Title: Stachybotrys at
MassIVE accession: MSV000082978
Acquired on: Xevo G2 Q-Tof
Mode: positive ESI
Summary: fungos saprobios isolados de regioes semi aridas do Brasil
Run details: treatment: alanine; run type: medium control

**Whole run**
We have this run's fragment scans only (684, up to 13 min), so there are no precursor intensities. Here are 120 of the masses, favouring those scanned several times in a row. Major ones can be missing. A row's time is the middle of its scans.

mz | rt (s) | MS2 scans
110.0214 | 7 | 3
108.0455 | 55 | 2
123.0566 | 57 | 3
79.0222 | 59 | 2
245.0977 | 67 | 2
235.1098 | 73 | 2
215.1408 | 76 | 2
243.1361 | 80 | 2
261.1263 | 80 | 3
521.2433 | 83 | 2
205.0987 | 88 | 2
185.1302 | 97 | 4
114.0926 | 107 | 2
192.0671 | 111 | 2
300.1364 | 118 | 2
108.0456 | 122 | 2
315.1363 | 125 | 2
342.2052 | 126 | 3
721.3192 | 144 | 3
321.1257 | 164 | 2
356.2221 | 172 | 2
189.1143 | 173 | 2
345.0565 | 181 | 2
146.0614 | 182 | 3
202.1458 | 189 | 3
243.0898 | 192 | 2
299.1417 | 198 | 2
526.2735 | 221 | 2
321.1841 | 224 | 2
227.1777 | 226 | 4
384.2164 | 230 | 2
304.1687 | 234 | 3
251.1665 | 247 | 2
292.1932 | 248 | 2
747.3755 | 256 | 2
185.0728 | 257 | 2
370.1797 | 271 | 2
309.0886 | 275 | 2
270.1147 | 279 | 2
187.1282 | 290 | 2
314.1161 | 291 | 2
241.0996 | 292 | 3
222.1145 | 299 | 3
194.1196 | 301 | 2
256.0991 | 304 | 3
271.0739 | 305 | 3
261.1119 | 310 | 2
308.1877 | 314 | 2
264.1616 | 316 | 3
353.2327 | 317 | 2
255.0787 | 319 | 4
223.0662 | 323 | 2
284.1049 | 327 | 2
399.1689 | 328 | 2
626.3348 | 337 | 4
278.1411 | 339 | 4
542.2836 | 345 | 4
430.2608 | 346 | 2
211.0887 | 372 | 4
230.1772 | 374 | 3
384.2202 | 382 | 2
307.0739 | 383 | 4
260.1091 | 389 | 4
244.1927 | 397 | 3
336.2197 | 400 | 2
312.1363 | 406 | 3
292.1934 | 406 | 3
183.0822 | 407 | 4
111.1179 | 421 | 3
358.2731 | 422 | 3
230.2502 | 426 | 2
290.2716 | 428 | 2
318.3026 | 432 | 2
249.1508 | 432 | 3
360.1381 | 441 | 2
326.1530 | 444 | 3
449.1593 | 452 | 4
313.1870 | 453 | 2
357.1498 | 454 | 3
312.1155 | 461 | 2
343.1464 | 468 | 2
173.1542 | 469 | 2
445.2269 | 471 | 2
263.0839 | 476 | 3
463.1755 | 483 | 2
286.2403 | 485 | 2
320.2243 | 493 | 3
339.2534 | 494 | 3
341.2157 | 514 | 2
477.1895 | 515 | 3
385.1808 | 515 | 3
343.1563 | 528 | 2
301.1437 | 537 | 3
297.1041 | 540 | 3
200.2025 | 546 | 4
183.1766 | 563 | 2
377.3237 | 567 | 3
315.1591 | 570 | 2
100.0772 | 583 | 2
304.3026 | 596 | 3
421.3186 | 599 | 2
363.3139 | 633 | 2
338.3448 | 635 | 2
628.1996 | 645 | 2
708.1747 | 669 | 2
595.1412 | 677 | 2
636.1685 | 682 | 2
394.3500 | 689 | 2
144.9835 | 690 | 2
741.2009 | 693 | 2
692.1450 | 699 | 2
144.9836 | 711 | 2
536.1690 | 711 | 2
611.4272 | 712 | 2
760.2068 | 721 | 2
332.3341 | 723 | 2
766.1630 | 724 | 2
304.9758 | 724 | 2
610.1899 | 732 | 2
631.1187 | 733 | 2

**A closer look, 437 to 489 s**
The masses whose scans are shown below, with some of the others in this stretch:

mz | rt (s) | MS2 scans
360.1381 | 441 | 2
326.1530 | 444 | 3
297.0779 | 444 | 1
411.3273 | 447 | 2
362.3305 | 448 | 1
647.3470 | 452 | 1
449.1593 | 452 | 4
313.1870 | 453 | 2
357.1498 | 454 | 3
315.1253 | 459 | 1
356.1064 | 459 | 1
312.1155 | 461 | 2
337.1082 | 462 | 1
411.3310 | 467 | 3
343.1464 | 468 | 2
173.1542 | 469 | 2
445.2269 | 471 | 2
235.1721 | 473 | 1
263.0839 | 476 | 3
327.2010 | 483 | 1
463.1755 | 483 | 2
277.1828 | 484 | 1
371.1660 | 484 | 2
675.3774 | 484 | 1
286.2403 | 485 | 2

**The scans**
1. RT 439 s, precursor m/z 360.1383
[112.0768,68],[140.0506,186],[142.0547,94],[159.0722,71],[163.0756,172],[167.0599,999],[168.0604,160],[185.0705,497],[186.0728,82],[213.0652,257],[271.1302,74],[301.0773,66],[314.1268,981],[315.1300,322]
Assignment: Tentatively O=C(NC(Cc1ccccc1)C(=O)O)c1nccc2c1[nH]c1ccccc12 (C21H17N3O3, [M+H]+). Confidence 0.69. Class: Carboxylic acids and derivatives.
Annotated peaks:
- m/z 163.0756 C10H11O2+
- m/z 167.0599 C11H7N2+
- m/z 185.0705 C11H9N2O+
- m/z 213.0652 C12H9N2O2+
- m/z 314.1268 C20H16N3O+
Candidates for C21H17N3O3 [M+H]+, with the chance of each:
- 0.69 O=C(NC(Cc1ccccc1)C(=O)O)c1nccc2c1[nH]c1ccccc12
- 0.06 O=C(NC(Cc1ccccc1)C(=O)O)c1cc2c(cn1)[nH]c1ccccc12
- 0.25 something else

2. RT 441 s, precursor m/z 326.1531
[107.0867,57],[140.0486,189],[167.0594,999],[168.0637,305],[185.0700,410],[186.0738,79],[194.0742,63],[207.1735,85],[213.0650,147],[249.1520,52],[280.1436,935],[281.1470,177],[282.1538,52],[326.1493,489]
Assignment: Ion C18H20N3O3+, likely [M+H]+ of C18H19N3O3; structure open. Confidence 0.95.
Annotated peaks:
- m/z 140.0486 C10H6N+
- m/z 167.0594 C11H7N2+
- m/z 185.0700 C11H9N2O+
- m/z 213.0650 C12H9N2O2+
- m/z 280.1436 C17H18N3O+
- m/z 326.1493 precursor
Candidates for C18H19N3O3 [M+H]+, with the chance of each:
- 0.12 CCC(C)C(NC(=O)c1cc2c(cn1)[nH]c1ccccc12)C(=O)O
- 0.09 CCC(C)C(NC(=O)c1nccc2c1[nH]c1ccccc12)C(=O)O (in silico)
- 0.05 CC(C)CC(NC(=O)c1cc2c(cn1)[nH]c1ccccc12)C(=O)O
- 0.74 something else

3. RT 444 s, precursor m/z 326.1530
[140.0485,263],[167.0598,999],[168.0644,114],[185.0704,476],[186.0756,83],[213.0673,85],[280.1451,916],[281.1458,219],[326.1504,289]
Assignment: Ion C18H20N3O3+, likely [M+H]+ of C18H19N3O3; structure open. Confidence 0.98.
Annotated peaks:
- m/z 140.0485 C10H6N+
- m/z 167.0598 C11H7N2+
- m/z 185.0704 C11H9N2O+
- m/z 280.1451 C17H18N3O+
- m/z 326.1504 precursor
Candidates for C18H19N3O3 [M+H]+, with the chance of each:
- 0.12 CCC(C)C(NC(=O)c1cc2c(cn1)[nH]c1ccccc12)C(=O)O
- 0.09 CCC(C)C(NC(=O)c1nccc2c1[nH]c1ccccc12)C(=O)O (in silico)
- 0.05 CC(C)CC(NC(=O)c1cc2c(cn1)[nH]c1ccccc12)C(=O)O
- 0.74 something else

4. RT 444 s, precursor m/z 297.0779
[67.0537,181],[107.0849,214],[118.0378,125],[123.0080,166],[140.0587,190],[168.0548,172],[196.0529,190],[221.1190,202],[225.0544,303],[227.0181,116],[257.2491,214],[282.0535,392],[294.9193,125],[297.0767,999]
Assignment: Tentative composition C17H13O5+.

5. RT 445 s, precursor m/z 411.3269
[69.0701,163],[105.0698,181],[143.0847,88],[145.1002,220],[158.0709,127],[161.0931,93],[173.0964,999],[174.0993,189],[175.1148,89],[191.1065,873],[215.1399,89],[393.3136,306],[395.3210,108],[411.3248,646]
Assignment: The ion is C28H43O2+. Confidence 1.00.
Annotated peaks:
- m/z 69.0701 C5H9+
- m/z 105.0698 C8H9+
- m/z 143.0847 C11H11+
- m/z 145.1002 C11H13+
- m/z 173.0964 C12H13O+
- m/z 191.1065 C12H15O2+
- m/z 393.3136 C28H41O+
- m/z 411.3248 precursor

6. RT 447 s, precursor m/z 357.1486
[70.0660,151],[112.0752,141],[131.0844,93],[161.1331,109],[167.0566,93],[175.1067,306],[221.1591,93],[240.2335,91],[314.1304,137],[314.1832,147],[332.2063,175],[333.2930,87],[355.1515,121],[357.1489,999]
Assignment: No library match. No formula scored well. Small ions: 131.0844 C10H11+.

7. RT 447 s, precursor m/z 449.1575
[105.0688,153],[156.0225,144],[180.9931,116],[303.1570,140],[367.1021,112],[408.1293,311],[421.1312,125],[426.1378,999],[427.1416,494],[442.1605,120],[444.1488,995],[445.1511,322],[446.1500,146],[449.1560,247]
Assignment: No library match. No formula scored well. Small ions: 105.0688 C8H9+.

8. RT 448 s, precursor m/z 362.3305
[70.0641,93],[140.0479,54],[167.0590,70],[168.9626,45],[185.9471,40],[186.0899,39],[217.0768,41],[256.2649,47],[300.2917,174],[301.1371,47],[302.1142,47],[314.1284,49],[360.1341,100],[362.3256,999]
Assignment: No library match. No formula scored well. Small ions: 70.0641 C4H8N+. Possible markers: 70.0641 (proline immonium).

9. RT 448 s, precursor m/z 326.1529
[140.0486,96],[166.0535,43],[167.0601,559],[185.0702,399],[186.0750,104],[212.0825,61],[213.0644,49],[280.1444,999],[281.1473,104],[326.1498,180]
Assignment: Ion C18H20N3O3+, likely [M+H]+ of C18H19N3O3; structure open. Confidence 0.97.
Annotated peaks:
- m/z 140.0486 C10H6N+
- m/z 167.0601 C11H7N2+
- m/z 185.0702 C11H9N2O+
- m/z 213.0644 C12H9N2O2+
- m/z 280.1444 C17H18N3O+
- m/z 326.1498 precursor
Candidates for C18H19N3O3 [M+H]+, with the chance of each:
- 0.12 CCC(C)C(NC(=O)c1cc2c(cn1)[nH]c1ccccc12)C(=O)O
- 0.09 CCC(C)C(NC(=O)c1nccc2c1[nH]c1ccccc12)C(=O)O (in silico)
- 0.05 CC(C)CC(NC(=O)c1cc2c(cn1)[nH]c1ccccc12)C(=O)O
- 0.74 something else

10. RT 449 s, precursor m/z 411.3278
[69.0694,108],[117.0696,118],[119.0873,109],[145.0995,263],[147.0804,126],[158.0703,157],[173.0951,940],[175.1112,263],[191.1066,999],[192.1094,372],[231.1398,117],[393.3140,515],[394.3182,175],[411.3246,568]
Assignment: The ion is C28H43O2+. Confidence 1.00.
Annotated peaks:
- m/z 69.0694 C5H9+
- m/z 117.0696 C9H9+
- m/z 147.0804 C10H11O+
- m/z 173.0951 C12H13O+
- m/z 175.1112 C12H15O+
- m/z 191.1066 C12H15O2+
- m/z 393.3140 C28H41O+
- m/z 411.3246 precursor

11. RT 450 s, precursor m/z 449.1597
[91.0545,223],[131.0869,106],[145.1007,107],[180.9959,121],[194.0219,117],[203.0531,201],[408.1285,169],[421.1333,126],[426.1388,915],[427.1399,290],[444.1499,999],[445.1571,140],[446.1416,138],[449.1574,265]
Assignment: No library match. No formula scored well. Small ions: 145.1007 C11H13+, 91.0545 C7H7+. Possible markers: 91.0545 (benzyl or tropylium).

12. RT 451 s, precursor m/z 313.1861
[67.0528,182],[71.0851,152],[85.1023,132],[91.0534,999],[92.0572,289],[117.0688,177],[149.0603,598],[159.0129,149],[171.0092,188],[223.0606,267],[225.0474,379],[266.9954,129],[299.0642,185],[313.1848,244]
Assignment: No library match. No formula scored well. Small ions: 91.0534 C7H7+, 71.0851 C5H11+. Possible markers: 91.0534 (benzyl or tropylium).

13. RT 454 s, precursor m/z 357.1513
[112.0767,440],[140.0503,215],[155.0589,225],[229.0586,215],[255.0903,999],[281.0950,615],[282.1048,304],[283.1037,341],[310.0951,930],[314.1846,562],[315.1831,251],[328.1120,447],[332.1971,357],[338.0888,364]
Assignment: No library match. No formula scored well.

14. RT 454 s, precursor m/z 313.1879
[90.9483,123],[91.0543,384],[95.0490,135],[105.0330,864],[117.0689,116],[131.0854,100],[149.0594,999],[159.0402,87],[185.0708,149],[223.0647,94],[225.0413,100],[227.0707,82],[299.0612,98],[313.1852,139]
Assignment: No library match. Formula candidates: C13H29O8+ 0.26. Small ions: 131.0854 C10H11+, 117.0689 C9H9+, 91.0543 C7H7+. Possible markers: 91.0543 (benzyl or tropylium).

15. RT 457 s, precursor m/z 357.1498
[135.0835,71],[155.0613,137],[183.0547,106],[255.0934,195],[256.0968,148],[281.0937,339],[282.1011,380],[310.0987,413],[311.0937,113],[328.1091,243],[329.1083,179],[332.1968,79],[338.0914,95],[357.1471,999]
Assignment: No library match. No formula scored well.

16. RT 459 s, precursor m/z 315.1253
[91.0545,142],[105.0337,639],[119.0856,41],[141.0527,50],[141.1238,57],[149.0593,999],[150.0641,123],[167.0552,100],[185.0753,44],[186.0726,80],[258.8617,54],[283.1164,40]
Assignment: [M+H]+ of C18H18O5; probably Diethylene glycol dibenzoate, O=C(OCCOCCOC(=O)c1ccccc1)c1ccccc1 or a near isomer. Confidence 0.75.
Annotated peaks:
- m/z 91.0545 C7H7+
- m/z 105.0337 C7H5O+
- m/z 119.0856 C9H11+
- m/z 149.0593 C9H9O2+
Candidates for C18H18O5 [M+H]+, with the chance of each:
- 0.43 Diethylene glycol dibenzoate, O=C(OCCOCCOC(=O)c1ccccc1)c1ccccc1
- 0.07 2-[2-(2-benzoyloxyethoxy)ethyl]benzoic acid, O=C(OCCOCCc1ccccc1C(=O)O)c1ccccc1
- 0.50 something else

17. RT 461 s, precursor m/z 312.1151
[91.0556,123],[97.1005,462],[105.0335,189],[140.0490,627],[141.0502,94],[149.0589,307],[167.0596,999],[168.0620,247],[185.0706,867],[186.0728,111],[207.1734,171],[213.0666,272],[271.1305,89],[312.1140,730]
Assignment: Ion C20H14N3O+, likely [M+H]+ of C20H13N3O; structure open. Confidence 0.93.
Annotated peaks:
- m/z 105.0335 C7H5O+
- m/z 140.0490 C10H6N+
- m/z 149.0589 C7H7N3O+•
- m/z 167.0596 C11H7N2+
- m/z 185.0706 C11H9N2O+
- m/z 312.1140 precursor
Candidates for C20H13N3O [M+H]+, with the chance of each:
- 0.18 (1H-Indol-3-yl)(9H-pyrido[3,4-b]indol-1-yl)methanone, O=C(c1c[nH]c2ccccc12)c1nccc2c1[nH]c1ccccc12
- 0.82 something else

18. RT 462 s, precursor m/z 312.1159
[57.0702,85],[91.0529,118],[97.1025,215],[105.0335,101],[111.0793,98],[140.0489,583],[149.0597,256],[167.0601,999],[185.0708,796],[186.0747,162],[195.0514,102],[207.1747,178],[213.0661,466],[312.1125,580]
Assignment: Ion C20H14N3O+, likely [M+H]+ of C20H13N3O; structure open. Confidence 0.94.
Annotated peaks:
- m/z 91.0529 C7H7+
- m/z 105.0335 C7H5O+
- m/z 140.0489 C10H6N+
- m/z 167.0601 C11H7N2+
- m/z 185.0708 C11H9N2O+
- m/z 312.1125 precursor
Candidates for C20H13N3O [M+H]+, with the chance of each:
- 0.18 (1H-Indol-3-yl)(9H-pyrido[3,4-b]indol-1-yl)methanone, O=C(c1c[nH]c2ccccc12)c1nccc2c1[nH]c1ccccc12
- 0.82 something else

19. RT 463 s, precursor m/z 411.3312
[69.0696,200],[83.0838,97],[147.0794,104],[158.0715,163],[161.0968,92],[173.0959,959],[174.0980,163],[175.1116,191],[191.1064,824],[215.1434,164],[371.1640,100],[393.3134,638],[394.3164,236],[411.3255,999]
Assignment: Ion C28H43O2+, likely [M+H]+ of C28H42O2; structure open. Confidence 0.91.
Annotated peaks:
- m/z 69.0696 C5H9+
- m/z 147.0794 C10H11O+
- m/z 158.0715 C11H10O+•
- m/z 173.0959 C12H13O+
- m/z 175.1116 C12H15O+
- m/z 191.1064 C12H15O2+
- m/z 215.1434 C15H19O+
- m/z 393.3134 C28H41O+
- m/z 411.3255 precursor
Candidates, with the chance of each:
- 0.18 C=C(CCC(C)C1CCC2C3=C(CCC21C)C1(C)CCC(O)CC1=CC3=O)C(C)C as [M+H]+ (in silico)
- 0.13 Ergosterol peroxide, CC(C)C(C)C=CC(C)C1CCC2C1(C)CCC1C23C=CC2(CC(O)CCC12C)OO3 as [M+H-H2O]+
- 0.69 something else

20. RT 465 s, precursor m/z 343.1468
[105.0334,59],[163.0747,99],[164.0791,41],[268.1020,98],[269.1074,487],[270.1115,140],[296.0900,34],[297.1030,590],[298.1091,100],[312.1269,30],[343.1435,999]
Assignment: Ion C22H19N2O2+, likely [M+H]+ of C22H18N2O2; structure open. Confidence 0.80.
Annotated peaks:
- m/z 105.0334 C7H5O+
- m/z 163.0747 C10H11O2+
- m/z 269.1074 C19H13N2+
- m/z 297.1030 C20H13N2O+
- m/z 343.1435 precursor

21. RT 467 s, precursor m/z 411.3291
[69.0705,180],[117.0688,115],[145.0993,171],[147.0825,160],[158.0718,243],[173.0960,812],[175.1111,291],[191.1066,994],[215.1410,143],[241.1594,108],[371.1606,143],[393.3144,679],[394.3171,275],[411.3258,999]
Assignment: The ion is C28H43O2+. Confidence 1.00.
Annotated peaks:
- m/z 69.0705 C5H9+
- m/z 117.0688 C9H9+
- m/z 158.0718 C11H10O+•
- m/z 173.0960 C12H13O+
- m/z 175.1111 C12H15O+
- m/z 191.1066 C12H15O2+
- m/z 215.1410 C15H19O+
- m/z 241.1594 C17H21O+
- m/z 393.3144 C28H41O+
- m/z 411.3258 precursor

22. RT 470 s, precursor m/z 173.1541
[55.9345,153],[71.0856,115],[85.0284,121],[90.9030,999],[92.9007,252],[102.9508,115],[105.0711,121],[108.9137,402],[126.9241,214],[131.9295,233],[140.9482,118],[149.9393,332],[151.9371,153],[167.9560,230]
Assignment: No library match. No formula scored well. Small ions: 71.0856 C5H11+.

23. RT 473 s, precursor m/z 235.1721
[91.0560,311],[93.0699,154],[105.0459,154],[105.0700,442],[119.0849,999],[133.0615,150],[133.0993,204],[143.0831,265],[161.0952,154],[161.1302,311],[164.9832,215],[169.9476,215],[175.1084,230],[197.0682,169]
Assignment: The ion is C15H23O2+. Much of the strong signal is not assigned to this ion.

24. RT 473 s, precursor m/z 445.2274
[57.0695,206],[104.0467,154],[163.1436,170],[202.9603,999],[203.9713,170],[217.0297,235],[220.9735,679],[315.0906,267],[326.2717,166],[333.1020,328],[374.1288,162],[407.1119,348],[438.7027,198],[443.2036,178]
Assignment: Tentative composition C20H38NaO7S+.

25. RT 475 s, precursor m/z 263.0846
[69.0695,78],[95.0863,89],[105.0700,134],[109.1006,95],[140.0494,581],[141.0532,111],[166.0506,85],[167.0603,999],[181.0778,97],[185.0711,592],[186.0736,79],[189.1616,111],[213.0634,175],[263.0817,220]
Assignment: Tentatively furan-2-yl(9H-pyrido[3,4-b]indol-1-yl)methanone, O=C(c1ccco1)c1nccc2c1[nH]c1ccccc12 (C16H10N2O2, [M+H]+). This scan alone may not settle the call. Confidence 0.52.
Annotated peaks:
- m/z 140.0494 C10H6N+
- m/z 167.0603 C11H7N2+
- m/z 263.0817 precursor
Candidates for C16H10N2O2 [M+H]+, with the chance of each:
- 0.52 furan-2-yl(9H-pyrido[3,4-b]indol-1-yl)methanone, O=C(c1ccco1)c1nccc2c1[nH]c1ccccc12
- 0.03 furan-2-yl(pyrrolo[1,2-a]quinoxalin-4-yl)methanone, O=C(c1ccco1)c1nc2ccccc2n2cccc12
- 0.45 something else

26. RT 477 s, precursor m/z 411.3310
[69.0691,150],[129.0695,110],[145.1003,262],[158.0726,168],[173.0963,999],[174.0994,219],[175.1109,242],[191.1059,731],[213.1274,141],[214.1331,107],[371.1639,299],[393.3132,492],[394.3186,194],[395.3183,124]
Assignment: Ion C28H43O2+, likely [M+H]+ of C28H42O2; structure open. Confidence 0.89.
Annotated peaks:
- m/z 69.0691 C5H9+
- m/z 129.0695 C10H9+
- m/z 145.1003 C11H13+
- m/z 158.0726 C11H10O+•
- m/z 173.0963 C12H13O+
- m/z 175.1109 C12H15O+
- m/z 191.1059 C12H15O2+
- m/z 213.1274 C15H17O+
- m/z 214.1331 C15H18O+•
- m/z 393.3132 C28H41O+
Candidates, with the chance of each:
- 0.18 C=C(CCC(C)C1CCC2C3=C(CCC21C)C1(C)CCC(O)CC1=CC3=O)C(C)C as [M+H]+ (in silico)
- 0.13 Ergosterol peroxide, CC(C)C(C)C=CC(C)C1CCC2C1(C)CCC1C23C=CC2(CC(O)CCC12C)OO3 as [M+H-H2O]+
- 0.69 something else

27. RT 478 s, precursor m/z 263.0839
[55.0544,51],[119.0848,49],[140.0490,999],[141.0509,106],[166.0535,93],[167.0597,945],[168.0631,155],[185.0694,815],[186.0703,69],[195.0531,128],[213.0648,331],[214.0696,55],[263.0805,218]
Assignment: Ion C16H11N2O2+, likely [M+H]+ of C16H10N2O2; structure open. Confidence 0.98.
Annotated peaks:
- m/z 140.0490 C10H6N+
- m/z 167.0597 C11H7N2+
- m/z 213.0648 C12H9N2O2+
- m/z 263.0805 precursor
Candidates for C16H10N2O2 [M+H]+, with the chance of each:
- 0.49 furan-2-yl(9H-pyrido[3,4-b]indol-1-yl)methanone, O=C(c1ccco1)c1nccc2c1[nH]c1ccccc12
- 0.51 something else

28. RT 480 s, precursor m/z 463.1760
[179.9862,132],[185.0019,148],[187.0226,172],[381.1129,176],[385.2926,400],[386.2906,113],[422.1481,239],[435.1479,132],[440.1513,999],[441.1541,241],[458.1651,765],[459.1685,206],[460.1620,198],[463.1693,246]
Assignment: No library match. No formula scored well.

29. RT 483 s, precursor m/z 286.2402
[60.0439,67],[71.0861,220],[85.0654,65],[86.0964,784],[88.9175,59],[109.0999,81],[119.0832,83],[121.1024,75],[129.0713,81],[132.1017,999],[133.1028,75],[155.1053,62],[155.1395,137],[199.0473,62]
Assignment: Ion C16H32NO3+, likely [M+H]+ of C16H31NO3; structure open. Confidence 0.84.
Annotated peaks:
- m/z 60.0439 C2H6NO+
- m/z 71.0861 C5H11+
- m/z 85.0654 C5H9O+
- m/z 86.0964 C5H12N+
- m/z 109.0999 C8H13+
- m/z 132.1017 C6H14NO2+
- m/z 155.1053 C9H15O2+
Candidates for C16H31NO3 [M+H]+, with the chance of each:
- 0.31 Leu-C10:0, CCCCCCCCCC(=O)NC(CC(C)C)C(=O)O
- 0.05 2-(decanoylamino)hexanoic acid, CCCCCCCCCC(=O)NC(CCCC)C(=O)O
- 0.64 something else

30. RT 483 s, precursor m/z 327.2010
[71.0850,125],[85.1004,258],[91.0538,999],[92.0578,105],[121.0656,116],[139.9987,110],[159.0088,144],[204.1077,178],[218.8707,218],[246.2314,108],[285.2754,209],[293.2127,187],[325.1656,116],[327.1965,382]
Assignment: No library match. No formula scored well. Small ions: 91.0538 C7H7+, 85.1004 C6H13+, 71.0850 C5H11+. Possible markers: 91.0538 (benzyl or tropylium).

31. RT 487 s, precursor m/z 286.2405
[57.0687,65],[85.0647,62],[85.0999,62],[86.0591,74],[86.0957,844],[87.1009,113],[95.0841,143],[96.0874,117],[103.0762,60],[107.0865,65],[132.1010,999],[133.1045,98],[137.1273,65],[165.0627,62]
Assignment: Tentatively 2-(decanoylamino)hexanoic acid, CCCCCCCCCC(=O)NC(CCCC)C(=O)O or a related isomer (C16H31NO3, [M+H]+). Confidence 0.50.
Annotated peaks:
- m/z 57.0687 C4H9+
- m/z 85.0647 C5H9O+
- m/z 85.0999 C6H13+
- m/z 86.0591 C4H8NO+
- m/z 86.0957 C5H12N+
- m/z 95.0841 C7H11+
- m/z 132.1010 C6H14NO2+

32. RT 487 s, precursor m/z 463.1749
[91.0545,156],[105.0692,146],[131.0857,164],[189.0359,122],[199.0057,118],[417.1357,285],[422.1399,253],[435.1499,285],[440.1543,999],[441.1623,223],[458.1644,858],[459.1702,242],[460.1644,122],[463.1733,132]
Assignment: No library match. No formula scored well. Small ions: 131.0857 C10H11+, 105.0692 C8H9+, 91.0545 C7H7+. Possible markers: 91.0545 (benzyl or tropylium).

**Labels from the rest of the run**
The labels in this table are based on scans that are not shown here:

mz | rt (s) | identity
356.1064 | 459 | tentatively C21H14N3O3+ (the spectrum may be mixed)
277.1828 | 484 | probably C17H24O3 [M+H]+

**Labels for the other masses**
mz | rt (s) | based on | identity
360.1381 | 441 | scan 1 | tentatively O=C(NC(Cc1ccccc1)C(=O)O)c1nccc2c1[nH]c1ccccc12, C21H17N3O3 [M+H]+
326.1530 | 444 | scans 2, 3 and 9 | probably C18H19N3O3 [M+H]+
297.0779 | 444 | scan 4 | tentatively C17H13O5+
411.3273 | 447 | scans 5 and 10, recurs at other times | C28H43O2+ (perhaps background, or a peak's tail)
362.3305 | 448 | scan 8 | unknown
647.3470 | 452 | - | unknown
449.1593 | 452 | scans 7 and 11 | unknown
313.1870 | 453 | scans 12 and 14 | unknown
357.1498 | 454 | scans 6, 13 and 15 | unknown
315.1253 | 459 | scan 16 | likely Diethylene glycol dibenzoate or an isomer, C18H18O5 [M+H]+, usually a lab contaminant
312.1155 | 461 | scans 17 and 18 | probably C20H13N3O [M+H]+
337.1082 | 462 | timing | probably [M+Na]+ of the molecule that gives 315.1253 (likely Diethylene glycol dibenzoate or an isomer), usually a lab contaminant
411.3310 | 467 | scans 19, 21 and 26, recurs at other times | probably C28H42O2 [M+H]+ (perhaps background, or a peak's tail)
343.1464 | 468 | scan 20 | probably C22H18N2O2 [M+H]+
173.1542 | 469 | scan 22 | unknown
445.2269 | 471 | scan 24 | tentatively C20H38NaO7S+
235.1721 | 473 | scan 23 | probably C15H23O2+ (the spectrum may be mixed)
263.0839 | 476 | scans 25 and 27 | tentatively furan-2-yl(9H-pyrido[3,4-b]indol-1-yl)methanone, C16H10N2O2 [M+H]+
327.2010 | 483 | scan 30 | unknown
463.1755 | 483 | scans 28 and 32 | unknown
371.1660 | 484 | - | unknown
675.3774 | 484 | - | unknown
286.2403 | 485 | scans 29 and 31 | tentatively 2-(decanoylamino)hexanoic acid or an isomer, C16H31NO3 [M+H]+

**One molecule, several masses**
- At 459 s, 2 masses probably come from one molecule, likely Diethylene glycol dibenzoate or an isomer (C18H18O5), usually a lab contaminant: 315.1253 [M+H]+ and 337.1082 [M+Na]+.